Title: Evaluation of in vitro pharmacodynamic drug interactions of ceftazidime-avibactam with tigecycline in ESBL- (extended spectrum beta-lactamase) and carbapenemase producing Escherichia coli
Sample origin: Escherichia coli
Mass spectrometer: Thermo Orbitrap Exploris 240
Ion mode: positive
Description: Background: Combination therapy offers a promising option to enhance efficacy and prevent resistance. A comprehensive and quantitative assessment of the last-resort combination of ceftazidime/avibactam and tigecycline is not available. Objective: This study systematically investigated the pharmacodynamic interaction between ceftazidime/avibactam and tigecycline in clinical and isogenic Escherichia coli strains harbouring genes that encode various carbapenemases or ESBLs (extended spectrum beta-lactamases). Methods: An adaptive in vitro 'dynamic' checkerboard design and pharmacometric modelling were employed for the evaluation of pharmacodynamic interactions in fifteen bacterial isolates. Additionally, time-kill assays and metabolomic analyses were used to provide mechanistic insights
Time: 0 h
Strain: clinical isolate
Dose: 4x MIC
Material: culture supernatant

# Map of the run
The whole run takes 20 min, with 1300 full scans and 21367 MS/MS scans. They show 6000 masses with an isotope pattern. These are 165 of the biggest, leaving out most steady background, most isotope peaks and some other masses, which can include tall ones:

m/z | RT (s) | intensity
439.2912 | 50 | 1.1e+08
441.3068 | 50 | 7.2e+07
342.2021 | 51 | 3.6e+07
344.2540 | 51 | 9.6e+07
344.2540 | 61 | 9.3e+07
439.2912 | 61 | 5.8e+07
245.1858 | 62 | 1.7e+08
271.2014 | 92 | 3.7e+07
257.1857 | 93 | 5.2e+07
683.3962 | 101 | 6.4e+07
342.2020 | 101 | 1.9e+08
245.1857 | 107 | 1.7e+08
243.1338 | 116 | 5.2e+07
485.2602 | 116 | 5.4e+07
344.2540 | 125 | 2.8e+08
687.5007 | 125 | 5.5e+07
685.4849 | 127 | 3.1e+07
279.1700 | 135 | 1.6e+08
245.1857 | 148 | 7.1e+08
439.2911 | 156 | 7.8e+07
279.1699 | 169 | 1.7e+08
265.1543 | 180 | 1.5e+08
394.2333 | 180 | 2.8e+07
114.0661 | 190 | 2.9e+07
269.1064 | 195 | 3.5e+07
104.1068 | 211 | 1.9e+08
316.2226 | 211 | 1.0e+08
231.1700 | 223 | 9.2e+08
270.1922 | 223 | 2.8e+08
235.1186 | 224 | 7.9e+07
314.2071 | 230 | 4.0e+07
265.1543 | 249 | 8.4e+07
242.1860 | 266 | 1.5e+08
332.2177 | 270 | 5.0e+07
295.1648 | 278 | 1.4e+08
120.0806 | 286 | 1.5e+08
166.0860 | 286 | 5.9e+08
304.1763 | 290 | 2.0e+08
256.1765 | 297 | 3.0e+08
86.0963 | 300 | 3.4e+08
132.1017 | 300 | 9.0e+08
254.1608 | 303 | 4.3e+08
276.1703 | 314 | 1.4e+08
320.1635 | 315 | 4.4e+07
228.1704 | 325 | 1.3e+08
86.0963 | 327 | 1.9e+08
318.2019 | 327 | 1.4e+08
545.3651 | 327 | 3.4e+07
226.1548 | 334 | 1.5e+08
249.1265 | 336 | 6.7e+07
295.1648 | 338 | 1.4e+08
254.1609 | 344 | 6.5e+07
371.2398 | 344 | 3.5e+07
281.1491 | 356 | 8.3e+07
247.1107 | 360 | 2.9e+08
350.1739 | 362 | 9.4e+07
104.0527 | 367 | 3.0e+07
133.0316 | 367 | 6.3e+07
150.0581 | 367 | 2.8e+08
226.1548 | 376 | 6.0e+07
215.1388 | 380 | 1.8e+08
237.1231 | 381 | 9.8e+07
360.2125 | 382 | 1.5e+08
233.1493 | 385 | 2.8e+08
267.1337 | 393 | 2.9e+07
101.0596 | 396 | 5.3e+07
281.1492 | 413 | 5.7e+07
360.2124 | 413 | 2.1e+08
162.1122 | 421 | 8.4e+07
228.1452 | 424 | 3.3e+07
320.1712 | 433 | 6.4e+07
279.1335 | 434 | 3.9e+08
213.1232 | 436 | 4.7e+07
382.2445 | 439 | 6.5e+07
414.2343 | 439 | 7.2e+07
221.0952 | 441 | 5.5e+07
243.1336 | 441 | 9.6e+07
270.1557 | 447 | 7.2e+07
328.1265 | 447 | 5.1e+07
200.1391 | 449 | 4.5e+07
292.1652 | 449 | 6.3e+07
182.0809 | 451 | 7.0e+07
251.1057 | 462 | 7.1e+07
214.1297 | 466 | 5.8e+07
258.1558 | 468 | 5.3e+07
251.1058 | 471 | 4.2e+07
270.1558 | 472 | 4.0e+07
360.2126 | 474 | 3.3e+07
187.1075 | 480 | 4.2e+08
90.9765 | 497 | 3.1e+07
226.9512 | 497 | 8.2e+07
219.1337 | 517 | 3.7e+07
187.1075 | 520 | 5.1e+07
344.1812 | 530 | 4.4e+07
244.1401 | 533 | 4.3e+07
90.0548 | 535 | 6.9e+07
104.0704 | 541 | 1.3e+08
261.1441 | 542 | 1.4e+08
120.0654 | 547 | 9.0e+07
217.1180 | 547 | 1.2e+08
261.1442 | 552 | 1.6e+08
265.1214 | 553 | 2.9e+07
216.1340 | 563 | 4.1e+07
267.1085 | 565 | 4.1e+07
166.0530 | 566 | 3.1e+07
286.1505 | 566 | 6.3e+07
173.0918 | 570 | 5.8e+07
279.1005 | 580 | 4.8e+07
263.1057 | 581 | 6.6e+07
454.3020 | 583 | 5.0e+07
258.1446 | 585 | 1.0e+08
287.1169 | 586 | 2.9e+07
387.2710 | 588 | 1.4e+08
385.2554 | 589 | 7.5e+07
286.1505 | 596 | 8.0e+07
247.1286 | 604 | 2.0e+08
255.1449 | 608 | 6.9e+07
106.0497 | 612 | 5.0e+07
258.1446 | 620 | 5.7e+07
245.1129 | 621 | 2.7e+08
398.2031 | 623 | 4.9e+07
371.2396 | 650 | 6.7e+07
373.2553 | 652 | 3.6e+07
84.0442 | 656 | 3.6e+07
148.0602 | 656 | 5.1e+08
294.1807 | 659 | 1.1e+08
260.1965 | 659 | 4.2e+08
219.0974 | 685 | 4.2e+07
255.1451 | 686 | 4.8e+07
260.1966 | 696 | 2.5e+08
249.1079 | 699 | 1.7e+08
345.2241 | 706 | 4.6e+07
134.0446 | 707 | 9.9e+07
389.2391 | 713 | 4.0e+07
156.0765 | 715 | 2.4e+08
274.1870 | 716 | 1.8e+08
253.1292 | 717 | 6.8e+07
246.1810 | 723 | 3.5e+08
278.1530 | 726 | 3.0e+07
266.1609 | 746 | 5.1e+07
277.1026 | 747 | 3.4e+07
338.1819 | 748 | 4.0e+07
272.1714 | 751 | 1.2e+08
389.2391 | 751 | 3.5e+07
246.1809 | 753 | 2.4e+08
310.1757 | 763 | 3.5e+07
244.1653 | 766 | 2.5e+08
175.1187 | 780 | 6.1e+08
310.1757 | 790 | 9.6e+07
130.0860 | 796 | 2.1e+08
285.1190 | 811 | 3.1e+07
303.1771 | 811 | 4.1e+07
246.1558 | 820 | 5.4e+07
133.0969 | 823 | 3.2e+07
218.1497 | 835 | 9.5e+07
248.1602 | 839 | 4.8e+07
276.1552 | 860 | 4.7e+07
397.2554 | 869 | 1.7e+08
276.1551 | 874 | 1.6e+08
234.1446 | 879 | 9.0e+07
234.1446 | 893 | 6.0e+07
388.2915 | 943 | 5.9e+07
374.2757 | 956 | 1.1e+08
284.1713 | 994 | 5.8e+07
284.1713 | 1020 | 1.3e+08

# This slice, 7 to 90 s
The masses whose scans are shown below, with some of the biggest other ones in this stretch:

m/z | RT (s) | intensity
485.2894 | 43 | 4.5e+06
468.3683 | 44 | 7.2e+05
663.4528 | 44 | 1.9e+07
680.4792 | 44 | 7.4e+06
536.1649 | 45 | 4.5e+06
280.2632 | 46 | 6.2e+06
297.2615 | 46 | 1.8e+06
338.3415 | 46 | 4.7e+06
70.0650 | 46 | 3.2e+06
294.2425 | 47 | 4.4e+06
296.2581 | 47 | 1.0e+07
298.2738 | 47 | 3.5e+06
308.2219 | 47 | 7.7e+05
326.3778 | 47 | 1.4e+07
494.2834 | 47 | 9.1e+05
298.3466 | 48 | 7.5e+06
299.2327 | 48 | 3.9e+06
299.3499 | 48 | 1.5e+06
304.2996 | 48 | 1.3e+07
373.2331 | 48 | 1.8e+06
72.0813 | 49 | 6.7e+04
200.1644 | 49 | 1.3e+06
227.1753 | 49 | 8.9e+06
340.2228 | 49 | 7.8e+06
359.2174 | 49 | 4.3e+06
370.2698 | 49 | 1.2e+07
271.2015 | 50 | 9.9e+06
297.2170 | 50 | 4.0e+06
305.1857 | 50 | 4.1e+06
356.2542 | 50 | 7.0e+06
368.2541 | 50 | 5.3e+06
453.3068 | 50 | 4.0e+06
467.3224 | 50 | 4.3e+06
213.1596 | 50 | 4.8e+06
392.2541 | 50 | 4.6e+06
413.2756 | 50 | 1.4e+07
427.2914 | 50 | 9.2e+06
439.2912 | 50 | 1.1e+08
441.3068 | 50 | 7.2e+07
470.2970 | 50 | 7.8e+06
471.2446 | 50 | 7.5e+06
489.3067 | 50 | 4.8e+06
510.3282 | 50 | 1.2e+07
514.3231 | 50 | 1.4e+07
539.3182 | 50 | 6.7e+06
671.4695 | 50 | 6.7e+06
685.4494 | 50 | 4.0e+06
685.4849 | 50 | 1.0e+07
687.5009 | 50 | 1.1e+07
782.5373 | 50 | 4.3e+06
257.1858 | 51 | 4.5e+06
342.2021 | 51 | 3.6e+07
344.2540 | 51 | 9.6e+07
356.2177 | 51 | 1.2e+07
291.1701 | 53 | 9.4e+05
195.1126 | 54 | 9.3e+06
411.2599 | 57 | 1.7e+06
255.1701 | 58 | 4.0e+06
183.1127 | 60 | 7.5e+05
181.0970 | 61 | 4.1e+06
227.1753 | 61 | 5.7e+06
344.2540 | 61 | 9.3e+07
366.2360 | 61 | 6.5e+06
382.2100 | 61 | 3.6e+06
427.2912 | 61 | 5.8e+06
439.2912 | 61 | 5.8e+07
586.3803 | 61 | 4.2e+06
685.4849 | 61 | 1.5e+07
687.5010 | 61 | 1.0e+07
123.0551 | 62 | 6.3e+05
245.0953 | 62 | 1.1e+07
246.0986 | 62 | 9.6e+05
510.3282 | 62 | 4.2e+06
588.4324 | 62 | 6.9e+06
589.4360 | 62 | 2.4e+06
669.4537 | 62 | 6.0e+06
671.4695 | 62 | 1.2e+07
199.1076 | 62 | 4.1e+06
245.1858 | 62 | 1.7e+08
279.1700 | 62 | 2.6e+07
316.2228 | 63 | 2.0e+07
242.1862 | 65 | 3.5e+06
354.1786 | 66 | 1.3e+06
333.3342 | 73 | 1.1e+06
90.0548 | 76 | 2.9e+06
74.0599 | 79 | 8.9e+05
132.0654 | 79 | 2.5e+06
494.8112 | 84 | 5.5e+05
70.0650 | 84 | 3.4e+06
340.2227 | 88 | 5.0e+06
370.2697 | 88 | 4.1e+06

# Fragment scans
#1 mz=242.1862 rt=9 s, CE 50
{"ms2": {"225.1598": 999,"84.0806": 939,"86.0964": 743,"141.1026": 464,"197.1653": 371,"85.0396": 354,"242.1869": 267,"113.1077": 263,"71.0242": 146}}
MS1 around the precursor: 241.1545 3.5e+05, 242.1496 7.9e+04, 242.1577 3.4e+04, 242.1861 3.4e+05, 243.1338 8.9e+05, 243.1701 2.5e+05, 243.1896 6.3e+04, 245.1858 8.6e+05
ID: Ion formula C12H24N3O2+; adduct and structure open.
Annotated peaks: 71.0242 C2H3N2O+ | 84.0806 C5H10N+ | 85.0396 C3H5N2O+ | 86.0964 C5H12N+ | 113.1077 C6H13N2+ | 141.1026 C7H13N2O+ | 197.1653 C11H21N2O+ (loss of CH3NO) | 225.1598 C12H21N2O2+ (loss of NH3) | 242.1869 C12H24N3O2+ precursor

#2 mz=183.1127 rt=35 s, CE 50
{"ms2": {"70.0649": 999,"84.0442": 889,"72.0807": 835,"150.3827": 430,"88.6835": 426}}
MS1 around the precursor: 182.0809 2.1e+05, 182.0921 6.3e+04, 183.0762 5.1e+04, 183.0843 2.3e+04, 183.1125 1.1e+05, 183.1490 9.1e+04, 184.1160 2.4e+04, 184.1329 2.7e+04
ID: Ion formula C9H15N2O2+; adduct and structure open. The spectrum may be mixed.
Annotated peaks: 70.0649 C4H8N+ | 72.0807 C4H10N+ | 84.0442 C4H6NO+ (loss of C5H9NO)

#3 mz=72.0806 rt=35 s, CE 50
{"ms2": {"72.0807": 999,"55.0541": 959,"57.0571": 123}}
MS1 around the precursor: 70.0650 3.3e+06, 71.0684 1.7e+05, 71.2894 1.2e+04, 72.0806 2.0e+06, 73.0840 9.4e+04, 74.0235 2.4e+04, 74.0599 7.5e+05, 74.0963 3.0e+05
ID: Ion formula C4H10N+; adduct and structure open. Possibly formed in the source.
Annotated peaks: 55.0541 C4H7+ (loss of NH3) | 72.0807 C4H10N+ precursor

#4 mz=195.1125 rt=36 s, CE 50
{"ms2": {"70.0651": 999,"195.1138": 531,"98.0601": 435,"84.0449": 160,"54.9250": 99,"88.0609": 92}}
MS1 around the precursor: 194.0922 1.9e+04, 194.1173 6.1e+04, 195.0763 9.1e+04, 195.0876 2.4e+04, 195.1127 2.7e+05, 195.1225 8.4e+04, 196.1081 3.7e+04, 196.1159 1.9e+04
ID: C10H15N2O2+; most likely C10H14N2O2 as [M+H]+. No structure assigned.
Annotated peaks: 70.0651 C4H8N+ | 84.0449 C4H6NO+ | 98.0601 C5H8NO+ (loss of C5H7NO) | 195.1138 C10H15N2O2+ precursor
Chance of each structure for C10H14N2O2 [M+H]+: O=C1C2CCCN2C(=O)C2CCCN12 44% | something else 56%

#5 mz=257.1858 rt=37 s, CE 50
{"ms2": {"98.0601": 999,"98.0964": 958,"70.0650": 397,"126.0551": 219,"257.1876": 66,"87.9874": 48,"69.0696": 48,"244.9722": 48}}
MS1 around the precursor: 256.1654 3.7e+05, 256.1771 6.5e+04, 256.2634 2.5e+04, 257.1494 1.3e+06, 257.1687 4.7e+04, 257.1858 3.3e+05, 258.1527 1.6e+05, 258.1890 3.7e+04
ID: Best ion formula, uncertain: C13H25N2O3+. The spectrum may be mixed.
Annotated peaks: 69.0696 C5H9+ | 70.0650 C4H8N+ | 98.0601 C5H8NO+ | 98.0964 C6H12N+ | 126.0551 C6H8NO2+ | 257.1876 C13H25N2O3+ precursor

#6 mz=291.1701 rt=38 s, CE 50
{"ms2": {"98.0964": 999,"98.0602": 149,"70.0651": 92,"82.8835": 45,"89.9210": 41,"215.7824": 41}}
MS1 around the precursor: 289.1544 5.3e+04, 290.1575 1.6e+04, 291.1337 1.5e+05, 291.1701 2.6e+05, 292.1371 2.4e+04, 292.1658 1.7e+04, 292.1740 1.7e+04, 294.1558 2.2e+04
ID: [M+H]+ of C16H22N2O3; a weak lead is ethyl piperidinoacetylaminobenzoate, CCOC(=O)c1ccc(NC(=O)CN2CCCCC2)cc1 or something close to it. Class: Benzene and substituted derivatives.
Annotated peaks: 70.0651 C4H8N+ | 98.0602 C5H8NO+ | 98.0964 C6H12N+
Chance of each structure for C16H22N2O3 [M+H]+: ethyl piperidinoacetylaminobenzoate, CCOC(=O)c1ccc(NC(=O)CN2CCCCC2)cc1 38% | CN1CCCCC1C(=O)NC(Cc1ccccc1)C(=O)O 5% | something else 57%

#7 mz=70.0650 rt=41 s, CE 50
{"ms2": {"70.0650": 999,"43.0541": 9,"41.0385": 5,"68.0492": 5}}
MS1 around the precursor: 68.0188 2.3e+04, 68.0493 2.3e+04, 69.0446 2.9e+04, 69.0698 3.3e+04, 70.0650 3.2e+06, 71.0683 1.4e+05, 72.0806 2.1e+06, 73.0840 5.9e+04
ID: Ion formula C4H8N+; adduct and structure open.
Annotated peaks: 41.0385 C3H5+ (loss of CH3N) | 43.0541 C3H7+ (loss of HCN) | 70.0650 C4H8N+ precursor

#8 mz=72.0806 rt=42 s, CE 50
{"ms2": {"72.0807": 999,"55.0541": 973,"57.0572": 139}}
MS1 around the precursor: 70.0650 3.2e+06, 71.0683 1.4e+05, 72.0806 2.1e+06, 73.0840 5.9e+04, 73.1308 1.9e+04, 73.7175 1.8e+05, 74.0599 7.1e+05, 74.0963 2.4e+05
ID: Ion formula C4H10N+; adduct and structure open. Possibly formed in the source.
Annotated peaks: 55.0541 C4H7+ (loss of NH3) | 72.0807 C4H10N+ precursor

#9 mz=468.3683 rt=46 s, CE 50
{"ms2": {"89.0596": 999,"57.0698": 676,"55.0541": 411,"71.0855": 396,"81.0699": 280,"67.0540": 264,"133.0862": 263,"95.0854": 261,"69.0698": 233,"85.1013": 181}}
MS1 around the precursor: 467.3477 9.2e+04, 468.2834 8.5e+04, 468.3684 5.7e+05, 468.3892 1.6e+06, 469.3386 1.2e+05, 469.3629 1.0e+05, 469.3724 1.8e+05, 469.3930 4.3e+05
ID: Ion formula C27H50NO5+; adduct and structure open.
Annotated peaks: 55.0541 C4H7+ | 57.0698 C4H9+ | 67.0540 C5H7+ | 69.0698 C5H9+ | 71.0855 C5H11+ | 81.0699 C6H9+ | 85.1013 C6H13+ | 95.0854 C7H11+

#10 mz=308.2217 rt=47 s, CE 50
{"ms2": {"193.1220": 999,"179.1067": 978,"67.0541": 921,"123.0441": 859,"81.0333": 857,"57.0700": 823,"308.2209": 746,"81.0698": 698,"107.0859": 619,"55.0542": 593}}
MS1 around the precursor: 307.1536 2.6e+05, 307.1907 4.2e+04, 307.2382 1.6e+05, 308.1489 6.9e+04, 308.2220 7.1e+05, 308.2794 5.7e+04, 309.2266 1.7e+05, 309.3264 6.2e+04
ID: Ion formula C18H30NO3+; adduct and structure open.
Annotated peaks: 55.0542 C4H7+ | 57.0700 C4H9+ | 67.0541 C5H7+ | 81.0333 C5H5O+ | 81.0698 C6H9+ | 107.0859 C8H11+ | 123.0441 C7H7O2+ | 179.1067 C11H15O2+ | 193.1220 C12H17O2+ | 308.2209 C18H30NO3+ precursor

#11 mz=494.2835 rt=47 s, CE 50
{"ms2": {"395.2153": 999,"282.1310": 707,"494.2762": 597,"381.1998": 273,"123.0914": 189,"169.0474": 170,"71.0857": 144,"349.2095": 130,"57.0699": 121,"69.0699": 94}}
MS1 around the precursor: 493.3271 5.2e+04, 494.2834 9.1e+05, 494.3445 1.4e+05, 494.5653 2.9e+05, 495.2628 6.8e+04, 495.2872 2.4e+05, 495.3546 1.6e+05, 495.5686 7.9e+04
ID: C23H41N3NaO7+; most likely C23H41N3O7 as [M+Na]+. No structure assigned. Class: Carboxylic acids and derivatives.
Annotated peaks: 57.0699 C4H9+ | 69.0699 C5H9+ | 71.0857 C5H11+ | 123.0914 C7H11N2+ | 169.0474 C6H10NaO4+ | 282.1310 C12H21NNaO5+ | 349.2095 C17H30N2NaO4+ | 381.1998 C17H30N2NaO6+ | 395.2153 C18H32N2NaO6+ (loss of C5H9NO)

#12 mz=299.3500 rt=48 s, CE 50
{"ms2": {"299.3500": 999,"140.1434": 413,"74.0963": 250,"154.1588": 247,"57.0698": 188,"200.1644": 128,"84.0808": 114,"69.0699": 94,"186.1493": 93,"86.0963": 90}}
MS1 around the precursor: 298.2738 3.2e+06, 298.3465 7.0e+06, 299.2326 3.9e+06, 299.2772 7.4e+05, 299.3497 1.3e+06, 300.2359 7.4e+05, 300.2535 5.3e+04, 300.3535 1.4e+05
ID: Ion formula C20H44N+; adduct and structure open. The selected precursor is its M+1 isotope peak. The spectrum may be mixed.

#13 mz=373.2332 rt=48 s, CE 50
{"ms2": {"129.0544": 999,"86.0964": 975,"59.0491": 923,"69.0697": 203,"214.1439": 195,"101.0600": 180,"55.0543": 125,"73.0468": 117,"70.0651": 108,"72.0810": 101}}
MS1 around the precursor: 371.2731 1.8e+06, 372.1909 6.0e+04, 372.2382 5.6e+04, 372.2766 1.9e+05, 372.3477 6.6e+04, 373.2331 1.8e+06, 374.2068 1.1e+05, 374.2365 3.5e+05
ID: C18H33N2O6+; most likely C18H32N2O6 as [M+H]+. No structure assigned. Class: Carboxylic acids and derivatives.
Annotated peaks: 55.0543 C4H7+ | 59.0491 C3H7O+ | 69.0697 C5H9+ | 70.0651 C4H8N+ | 72.0810 C4H10N+ | 86.0964 C5H12N+ | 101.0600 C5H9O2+ | 129.0544 C6H9O3+ | 214.1439 C11H20NO3+

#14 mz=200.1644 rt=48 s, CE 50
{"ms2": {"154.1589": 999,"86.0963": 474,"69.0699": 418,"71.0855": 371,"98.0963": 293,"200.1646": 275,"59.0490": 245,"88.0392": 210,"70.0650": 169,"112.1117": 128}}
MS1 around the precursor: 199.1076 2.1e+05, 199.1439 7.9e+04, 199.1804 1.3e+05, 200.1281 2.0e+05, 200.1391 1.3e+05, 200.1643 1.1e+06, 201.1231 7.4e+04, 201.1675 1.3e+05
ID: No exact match. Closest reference: 2-methyl-2-(piperidin-1-yl)propanoic acid, CC(C)(C(=O)O)N1CCCCC1 ([M+H]+ 172.1332), shifted by +28.0313 (+C2H4). Formula C11H21NO2, [M+H]+. The scaffold is a hypothesis.
Annotated peaks: 59.0490 C3H7O+ | 69.0699 C5H9+ | 70.0650 C4H8N+ | 86.0963 C5H12N+ | 98.0963 C6H12N+ | 112.1117 C7H14N+ (loss of C4H8O2) | 154.1589 C10H20N+ (loss of CH2O2) | 200.1646 C11H22NO2+ precursor

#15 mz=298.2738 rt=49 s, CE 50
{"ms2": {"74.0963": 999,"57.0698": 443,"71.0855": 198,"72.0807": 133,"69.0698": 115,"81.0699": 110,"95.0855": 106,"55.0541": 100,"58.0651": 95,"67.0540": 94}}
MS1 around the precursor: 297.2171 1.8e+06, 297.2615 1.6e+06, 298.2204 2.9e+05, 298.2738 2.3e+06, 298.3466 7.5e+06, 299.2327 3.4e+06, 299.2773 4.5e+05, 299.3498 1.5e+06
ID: Ion formula C18H36NO2+; adduct and structure open.
Annotated peaks: 55.0541 C4H7+ | 57.0698 C4H9+ | 58.0651 C3H8N+ | 67.0540 C5H7+ | 69.0698 C5H9+ | 71.0855 C5H11+ | 72.0807 C4H10N+ | 74.0963 C4H12N+ | 81.0699 C6H9+ | 95.0855 C7H11+

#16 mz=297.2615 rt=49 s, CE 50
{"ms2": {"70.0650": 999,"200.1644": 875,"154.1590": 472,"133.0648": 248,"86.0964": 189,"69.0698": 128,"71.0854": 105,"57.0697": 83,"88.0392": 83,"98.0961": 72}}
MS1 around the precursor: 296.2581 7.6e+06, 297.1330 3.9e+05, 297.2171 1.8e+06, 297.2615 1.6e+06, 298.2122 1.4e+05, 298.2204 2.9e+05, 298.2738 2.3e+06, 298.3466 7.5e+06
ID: Ion formula C18H34NO2+; adduct and structure open. The selected precursor is its M+1 isotope peak. The spectrum may be mixed.

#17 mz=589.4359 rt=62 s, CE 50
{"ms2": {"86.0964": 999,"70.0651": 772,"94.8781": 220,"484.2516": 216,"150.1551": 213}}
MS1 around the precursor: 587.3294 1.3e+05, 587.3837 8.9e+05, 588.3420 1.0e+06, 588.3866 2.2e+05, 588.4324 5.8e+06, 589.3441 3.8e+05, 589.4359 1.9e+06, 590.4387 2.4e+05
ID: Tentative formulas, best first: C38H57N2O3+, score 0.42. Low-mass fragments fit 86.0964 C5H12N+, 70.0651 C4H8N+. Commonly read as 86.0964 (leucine or isoleucine immonium), 70.0651 (proline immonium), though other structures fit.

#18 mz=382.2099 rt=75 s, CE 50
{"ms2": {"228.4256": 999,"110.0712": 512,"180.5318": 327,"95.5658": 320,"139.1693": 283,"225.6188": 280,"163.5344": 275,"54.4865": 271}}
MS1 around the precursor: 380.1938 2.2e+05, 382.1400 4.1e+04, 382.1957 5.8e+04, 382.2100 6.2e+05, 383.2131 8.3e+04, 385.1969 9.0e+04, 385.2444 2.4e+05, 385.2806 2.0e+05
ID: Ion formula C17H33KN3O4+; adduct and structure open. Another ion of the same compound would help confirm this. Much of the strong signal is not assigned to this ion.

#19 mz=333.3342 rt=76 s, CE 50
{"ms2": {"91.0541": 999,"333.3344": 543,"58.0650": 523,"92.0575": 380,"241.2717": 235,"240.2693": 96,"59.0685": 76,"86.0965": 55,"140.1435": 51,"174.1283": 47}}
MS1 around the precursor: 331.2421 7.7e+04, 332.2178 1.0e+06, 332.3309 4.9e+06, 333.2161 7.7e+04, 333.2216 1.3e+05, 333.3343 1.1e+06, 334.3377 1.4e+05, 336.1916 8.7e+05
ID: Likely Benzyl-dimethyl-tetradecylammonium, CCCCCCCCCCCCCC[N+](C)(C)Cc1ccccc1 or a close isomer (C23H42N, [M]+). Class: Benzene and substituted derivatives. The selected precursor is its M+1 isotope peak.

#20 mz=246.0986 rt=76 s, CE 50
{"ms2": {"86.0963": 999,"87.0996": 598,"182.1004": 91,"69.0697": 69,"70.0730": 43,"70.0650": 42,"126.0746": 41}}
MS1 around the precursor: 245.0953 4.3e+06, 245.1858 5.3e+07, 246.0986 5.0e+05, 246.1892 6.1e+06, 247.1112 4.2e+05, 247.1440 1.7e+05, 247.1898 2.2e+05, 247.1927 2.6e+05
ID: C10H17N2O3S+; most likely C10H16N2O3S as [M+H]+. No structure assigned. Class: Carboxylic acids and derivatives. The selected precursor is its M+1 isotope peak. The spectrum may be mixed.

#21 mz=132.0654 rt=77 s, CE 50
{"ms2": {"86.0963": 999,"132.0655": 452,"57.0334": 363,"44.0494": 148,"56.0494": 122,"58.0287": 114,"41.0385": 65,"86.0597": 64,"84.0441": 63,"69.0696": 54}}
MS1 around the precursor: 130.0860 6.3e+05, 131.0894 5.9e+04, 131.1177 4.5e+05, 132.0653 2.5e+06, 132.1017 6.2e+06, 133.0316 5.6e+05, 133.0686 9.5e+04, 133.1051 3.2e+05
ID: Ion formula C5H10NO3+; adduct and structure open. The spectrum may be mixed.

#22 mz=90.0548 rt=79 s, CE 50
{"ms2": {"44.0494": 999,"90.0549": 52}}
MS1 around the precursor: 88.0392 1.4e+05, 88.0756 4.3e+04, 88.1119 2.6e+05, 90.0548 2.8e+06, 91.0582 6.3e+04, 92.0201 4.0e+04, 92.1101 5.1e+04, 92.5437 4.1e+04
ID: [M+H]+ of C3H7NO2; best candidate, uncertain: Alanine, CC(N)C(=O)O. Class: Carboxylic acids and derivatives.
Annotated peaks: 44.0494 C2H6N+ (loss of CH2O2) | 90.0549 C3H8NO2+ precursor
Chance of each structure for C3H7NO2 [M+H]+: Alanine, CC(N)C(=O)O 51% | Sarcosine, CNCC(=O)O 13% | something else 36%

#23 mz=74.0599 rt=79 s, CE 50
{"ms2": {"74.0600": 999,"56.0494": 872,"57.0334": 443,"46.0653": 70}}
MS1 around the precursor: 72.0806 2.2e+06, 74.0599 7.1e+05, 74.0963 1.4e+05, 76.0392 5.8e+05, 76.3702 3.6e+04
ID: C3H8NO+; most likely C3H7NO as [M+H]+. No structure assigned.
Annotated peaks: 46.0653 C2H8N+ (loss of CO) | 56.0494 C3H6N+ (loss of H2O) | 57.0334 C3H5O+ (loss of NH3) | 74.0600 C3H8NO+ precursor
Chance of each structure for C3H7NO [M+H]+: Aminoacetone, CC(=O)CN 39% | Propanamide, CCC(N)=O 9% | 2-aminoprop-2-en-1-ol, C=C(N)CO 3% | something else 49%

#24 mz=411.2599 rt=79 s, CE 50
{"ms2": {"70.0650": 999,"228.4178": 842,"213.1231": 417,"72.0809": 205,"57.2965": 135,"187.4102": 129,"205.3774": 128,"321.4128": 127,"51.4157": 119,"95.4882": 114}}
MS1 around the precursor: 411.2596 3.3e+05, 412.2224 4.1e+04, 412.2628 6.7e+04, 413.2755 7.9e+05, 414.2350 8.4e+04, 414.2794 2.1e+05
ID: [M+H]+ of C20H34N4O5; a weak lead is CC(C)C(N)C(=O)NC(C(=O)N1CCCC1C(=O)N1CCCC1C(=O)O)C(C)C or something close to it. Much of the strong signal is not assigned to this ion.

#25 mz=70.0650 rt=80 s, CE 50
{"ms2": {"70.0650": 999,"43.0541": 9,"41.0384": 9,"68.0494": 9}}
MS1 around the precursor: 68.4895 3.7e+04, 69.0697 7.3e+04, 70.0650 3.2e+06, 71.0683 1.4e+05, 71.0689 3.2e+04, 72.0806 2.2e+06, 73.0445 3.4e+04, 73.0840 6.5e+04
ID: Ion formula C4H8N+; adduct and structure open.
Annotated peaks: 41.0384 C3H5+ (loss of CH3N) | 43.0541 C3H7+ (loss of HCN) | 70.0650 C4H8N+ precursor

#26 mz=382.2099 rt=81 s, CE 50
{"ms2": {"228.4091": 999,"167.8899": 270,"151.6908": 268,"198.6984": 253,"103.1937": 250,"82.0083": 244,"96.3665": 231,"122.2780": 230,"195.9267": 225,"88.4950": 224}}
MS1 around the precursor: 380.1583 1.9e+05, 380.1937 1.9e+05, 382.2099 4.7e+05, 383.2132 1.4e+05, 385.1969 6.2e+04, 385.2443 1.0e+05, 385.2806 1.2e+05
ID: Ion formula C17H33KN3O4+; adduct and structure open. Another ion of the same compound would help confirm this. Much of the strong signal is not assigned to this ion.

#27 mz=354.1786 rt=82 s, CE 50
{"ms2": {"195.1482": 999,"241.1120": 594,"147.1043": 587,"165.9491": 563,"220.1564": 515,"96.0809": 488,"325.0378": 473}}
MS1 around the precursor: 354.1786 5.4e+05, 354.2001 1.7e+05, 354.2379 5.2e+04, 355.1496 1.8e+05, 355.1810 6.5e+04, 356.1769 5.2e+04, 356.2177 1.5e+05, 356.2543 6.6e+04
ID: C15H29KN3O4+; most likely C15H29N3O4 as [M+K]+. No structure assigned. Another ion of the same compound would help confirm this.
Annotated peaks: 96.0809 C6H10N+ | 147.1043 C10H13N+• | 195.1482 C11H19N2O+ | 220.1564 C13H20N2O+•

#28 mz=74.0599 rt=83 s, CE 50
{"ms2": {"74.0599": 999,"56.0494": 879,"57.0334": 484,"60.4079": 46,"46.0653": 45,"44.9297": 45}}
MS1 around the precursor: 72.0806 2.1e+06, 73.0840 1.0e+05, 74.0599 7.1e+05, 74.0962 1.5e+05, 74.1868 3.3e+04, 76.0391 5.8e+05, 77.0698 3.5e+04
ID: C3H8NO+; most likely C3H7NO as [M+H]+. No structure assigned.
Annotated peaks: 46.0653 C2H8N+ (loss of CO) | 56.0494 C3H6N+ (loss of H2O) | 57.0334 C3H5O+ (loss of NH3) | 74.0599 C3H8NO+ precursor
Chance of each structure for C3H7NO [M+H]+: Aminoacetone, CC(=O)CN 39% | Propanamide, CCC(N)=O 9% | 2-aminoprop-2-en-1-ol, C=C(N)CO 3% | something else 49%

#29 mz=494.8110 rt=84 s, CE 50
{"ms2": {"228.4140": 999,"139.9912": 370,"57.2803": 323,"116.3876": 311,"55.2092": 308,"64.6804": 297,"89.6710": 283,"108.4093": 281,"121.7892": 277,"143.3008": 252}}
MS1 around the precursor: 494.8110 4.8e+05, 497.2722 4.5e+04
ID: Likely inorganic or metal-containing ion. This scan alone may not settle the call.

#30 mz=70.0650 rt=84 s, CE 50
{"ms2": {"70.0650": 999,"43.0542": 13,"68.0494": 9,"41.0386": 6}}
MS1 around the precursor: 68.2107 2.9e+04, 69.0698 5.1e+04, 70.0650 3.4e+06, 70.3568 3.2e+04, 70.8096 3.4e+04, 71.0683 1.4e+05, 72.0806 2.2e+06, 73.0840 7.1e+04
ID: Ion formula C4H8N+; adduct and structure open.
Annotated peaks: 41.0386 C3H5+ (loss of CH3N) | 43.0542 C3H7+ (loss of HCN) | 70.0650 C4H8N+ precursor

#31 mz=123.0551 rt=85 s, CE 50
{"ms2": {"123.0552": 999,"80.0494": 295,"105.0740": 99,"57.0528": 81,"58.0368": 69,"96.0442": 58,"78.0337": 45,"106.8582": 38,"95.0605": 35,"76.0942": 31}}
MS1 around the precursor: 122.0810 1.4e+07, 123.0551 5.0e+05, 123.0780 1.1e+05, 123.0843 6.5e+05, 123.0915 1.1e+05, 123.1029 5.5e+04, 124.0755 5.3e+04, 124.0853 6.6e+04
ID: C6H7N2O+; most likely C6H6N2O as [M+H]+. No structure assigned. This scan alone may not settle the call. The spectrum may be mixed.
Annotated peaks: 78.0337 C5H4N+ (loss of CH3NO) | 80.0494 C5H6N+ (loss of HNCO) | 95.0605 C5H7N2+ (loss of CO) | 96.0442 C5H6NO+ (loss of HCN) | 123.0552 C6H7N2O+ precursor
Chance of each structure for C6H6N2O [M+H]+: Nicotinamide, NC(=O)c1cccnc1 39% | Isonicotinamide, NC(=O)c1ccncc1 8% | 4H-pyrrolo[1,2-e][1,2,5]oxadiazine, C1=NOc2cccn2C1 8% | something else 45%

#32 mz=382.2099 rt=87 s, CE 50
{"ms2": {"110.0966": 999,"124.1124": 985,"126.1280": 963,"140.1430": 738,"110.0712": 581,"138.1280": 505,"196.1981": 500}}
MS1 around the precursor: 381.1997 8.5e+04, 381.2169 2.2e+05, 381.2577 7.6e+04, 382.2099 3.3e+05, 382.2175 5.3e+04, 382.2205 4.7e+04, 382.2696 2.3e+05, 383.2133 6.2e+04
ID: [M+K]+ of C17H33N3O4; a weak lead is Leu-Ile-Val, CCC(C)C(NC(=O)C(N)CC(C)C)C(=O)NC(C(=O)O)C(C)C or something close to it. Another ion of the same compound would help confirm this.
Annotated peaks: 110.0712 C5H8N3+ | 110.0966 C7H12N+ | 124.1124 C8H14N+ | 126.1280 C8H16N+ | 138.1280 C9H16N+ | 140.1430 C9H18N+

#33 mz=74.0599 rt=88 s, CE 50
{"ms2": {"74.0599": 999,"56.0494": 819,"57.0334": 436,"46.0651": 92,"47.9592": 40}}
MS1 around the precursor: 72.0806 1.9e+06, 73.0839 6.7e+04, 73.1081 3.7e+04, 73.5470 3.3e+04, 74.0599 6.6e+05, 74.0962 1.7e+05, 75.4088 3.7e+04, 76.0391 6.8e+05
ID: C3H8NO+; most likely C3H7NO as [M+H]+. No structure assigned.
Annotated peaks: 46.0651 C2H8N+ (loss of CO) | 56.0494 C3H6N+ (loss of H2O) | 57.0334 C3H5O+ (loss of NH3) | 74.0599 C3H8NO+ precursor
Chance of each structure for C3H7NO [M+H]+: Aminoacetone, CC(=O)CN 39% | Propanamide, CCC(N)=O 9% | 2-aminoprop-2-en-1-ol, C=C(N)CO 3% | something else 49%

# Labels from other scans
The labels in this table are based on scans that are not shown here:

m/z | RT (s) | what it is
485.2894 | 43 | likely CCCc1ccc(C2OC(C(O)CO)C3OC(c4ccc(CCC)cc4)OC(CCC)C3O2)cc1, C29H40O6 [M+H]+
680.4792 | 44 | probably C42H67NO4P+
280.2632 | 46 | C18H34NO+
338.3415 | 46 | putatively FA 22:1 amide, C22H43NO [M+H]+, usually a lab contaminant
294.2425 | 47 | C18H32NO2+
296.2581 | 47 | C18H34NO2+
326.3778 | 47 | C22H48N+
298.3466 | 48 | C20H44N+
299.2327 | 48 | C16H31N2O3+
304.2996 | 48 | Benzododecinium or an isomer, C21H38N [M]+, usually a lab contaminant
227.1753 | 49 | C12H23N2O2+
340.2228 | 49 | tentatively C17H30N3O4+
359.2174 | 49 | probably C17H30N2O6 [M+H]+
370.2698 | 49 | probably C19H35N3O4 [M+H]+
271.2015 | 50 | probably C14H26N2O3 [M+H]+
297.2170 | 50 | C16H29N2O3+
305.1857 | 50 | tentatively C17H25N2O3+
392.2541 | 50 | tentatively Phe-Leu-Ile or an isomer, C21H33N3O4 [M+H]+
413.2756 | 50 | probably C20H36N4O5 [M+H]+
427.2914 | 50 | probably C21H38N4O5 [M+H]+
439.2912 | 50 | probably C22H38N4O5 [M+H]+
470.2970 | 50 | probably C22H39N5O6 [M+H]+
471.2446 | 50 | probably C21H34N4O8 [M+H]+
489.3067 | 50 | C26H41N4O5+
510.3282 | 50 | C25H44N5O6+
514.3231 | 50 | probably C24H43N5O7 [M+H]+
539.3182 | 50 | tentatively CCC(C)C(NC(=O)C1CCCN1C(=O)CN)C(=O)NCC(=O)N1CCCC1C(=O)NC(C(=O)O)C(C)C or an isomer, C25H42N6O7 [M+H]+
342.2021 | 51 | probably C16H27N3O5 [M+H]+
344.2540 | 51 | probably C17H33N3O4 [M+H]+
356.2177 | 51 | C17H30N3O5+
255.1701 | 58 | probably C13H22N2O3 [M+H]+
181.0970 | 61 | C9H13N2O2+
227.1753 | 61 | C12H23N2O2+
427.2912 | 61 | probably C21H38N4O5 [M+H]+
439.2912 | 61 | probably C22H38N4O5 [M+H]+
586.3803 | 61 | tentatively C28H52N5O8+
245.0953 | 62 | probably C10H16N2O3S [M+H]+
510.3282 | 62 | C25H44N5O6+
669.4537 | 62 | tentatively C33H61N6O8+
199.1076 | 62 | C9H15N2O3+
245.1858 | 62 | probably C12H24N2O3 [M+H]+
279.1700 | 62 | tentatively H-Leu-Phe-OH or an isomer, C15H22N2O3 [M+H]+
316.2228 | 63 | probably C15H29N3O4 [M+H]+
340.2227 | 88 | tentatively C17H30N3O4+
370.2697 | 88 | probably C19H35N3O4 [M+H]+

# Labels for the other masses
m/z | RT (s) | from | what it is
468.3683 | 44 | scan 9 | C27H50NO5+
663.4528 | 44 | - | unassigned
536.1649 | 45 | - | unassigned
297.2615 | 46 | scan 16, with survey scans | probably an isotope peak of 296.2581
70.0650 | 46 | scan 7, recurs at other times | C4H8N+ (perhaps background, or a peak's tail)
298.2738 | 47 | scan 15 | C18H36NO2+
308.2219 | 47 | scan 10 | C18H30NO3+
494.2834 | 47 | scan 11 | probably C23H41N3O7 [M+Na]+
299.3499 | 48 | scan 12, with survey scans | probably an isotope peak of 298.3466
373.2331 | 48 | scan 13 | probably C18H32N2O6 [M+H]+
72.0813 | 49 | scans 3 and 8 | C4H10N+
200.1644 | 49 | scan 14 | probably C11H21NO2 [M+H]+
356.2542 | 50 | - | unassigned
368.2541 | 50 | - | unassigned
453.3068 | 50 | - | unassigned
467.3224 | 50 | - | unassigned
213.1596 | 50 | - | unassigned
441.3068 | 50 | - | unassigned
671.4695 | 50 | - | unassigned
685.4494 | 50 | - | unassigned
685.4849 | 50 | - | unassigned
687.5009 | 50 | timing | probably [2M+H]+ of the molecule that gives 344.2540 (C17H33N3O4)
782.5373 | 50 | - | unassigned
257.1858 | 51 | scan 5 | tentatively C13H25N2O3+ (the spectrum may be mixed)
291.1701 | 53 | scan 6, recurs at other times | tentatively ethyl piperidinoacetylaminobenzoate or an isomer, C16H22N2O3 [M+H]+ (perhaps background, or a peak's tail)
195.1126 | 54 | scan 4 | probably C10H14N2O2 [M+H]+
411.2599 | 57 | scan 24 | tentatively CC(C)C(N)C(=O)NC(C(=O)N1CCCC1C(=O)N1CCCC1C(=O)O)C(C)C or an isomer, C20H34N4O5 [M+H]+ (the spectrum may be mixed)
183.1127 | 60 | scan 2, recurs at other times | C9H15N2O2+ (the spectrum may be mixed) (perhaps background, or a peak's tail)
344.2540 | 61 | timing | probably [M+H]+ of the molecule that gives 382.2100 (tentatively Leu-Ile-Val or an isomer)
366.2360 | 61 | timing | probably [M+Na]+ of the molecule that gives 382.2100 (tentatively Leu-Ile-Val or an isomer)
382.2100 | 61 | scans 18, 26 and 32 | tentatively Leu-Ile-Val or an isomer, C17H33N3O4 [M+K]+
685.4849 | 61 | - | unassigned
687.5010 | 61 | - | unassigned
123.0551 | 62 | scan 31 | probably C6H6N2O [M+H]+ (the spectrum may be mixed)
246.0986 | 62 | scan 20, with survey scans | probably an isotope peak of 245.0953
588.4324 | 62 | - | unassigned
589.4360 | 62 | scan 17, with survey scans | probably an isotope peak of 588.4324
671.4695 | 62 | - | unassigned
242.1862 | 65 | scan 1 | C12H24N3O2+
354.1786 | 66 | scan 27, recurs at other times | probably C15H29N3O4 [M+K]+ (perhaps background, or a peak's tail)
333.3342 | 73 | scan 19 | perhaps an isotope peak of C23H42N+
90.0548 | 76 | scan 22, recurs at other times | tentatively Alanine, C3H7NO2 [M+H]+ (perhaps background, or a peak's tail)
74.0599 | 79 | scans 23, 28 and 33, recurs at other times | probably C3H7NO [M+H]+ (perhaps background, or a peak's tail)
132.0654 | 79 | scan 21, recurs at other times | probably C5H10NO3+ (the spectrum may be mixed) (perhaps background, or a peak's tail)
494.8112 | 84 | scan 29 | probably an inorganic or metal-containing ion
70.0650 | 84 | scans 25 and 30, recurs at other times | C4H8N+ (perhaps background, or a peak's tail)

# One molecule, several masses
- At 51 s, 2 masses probably come from one molecule, C17H33N3O4: 344.2540 [M+H]+ and 687.5009 [2M+H]+.
- At 61 s, 3 masses probably come from one molecule, tentatively Leu-Ile-Val or an isomer (C17H33N3O4): 382.2100 [M+K]+, 344.2540 [M+H]+ and 366.2360 [M+Na]+.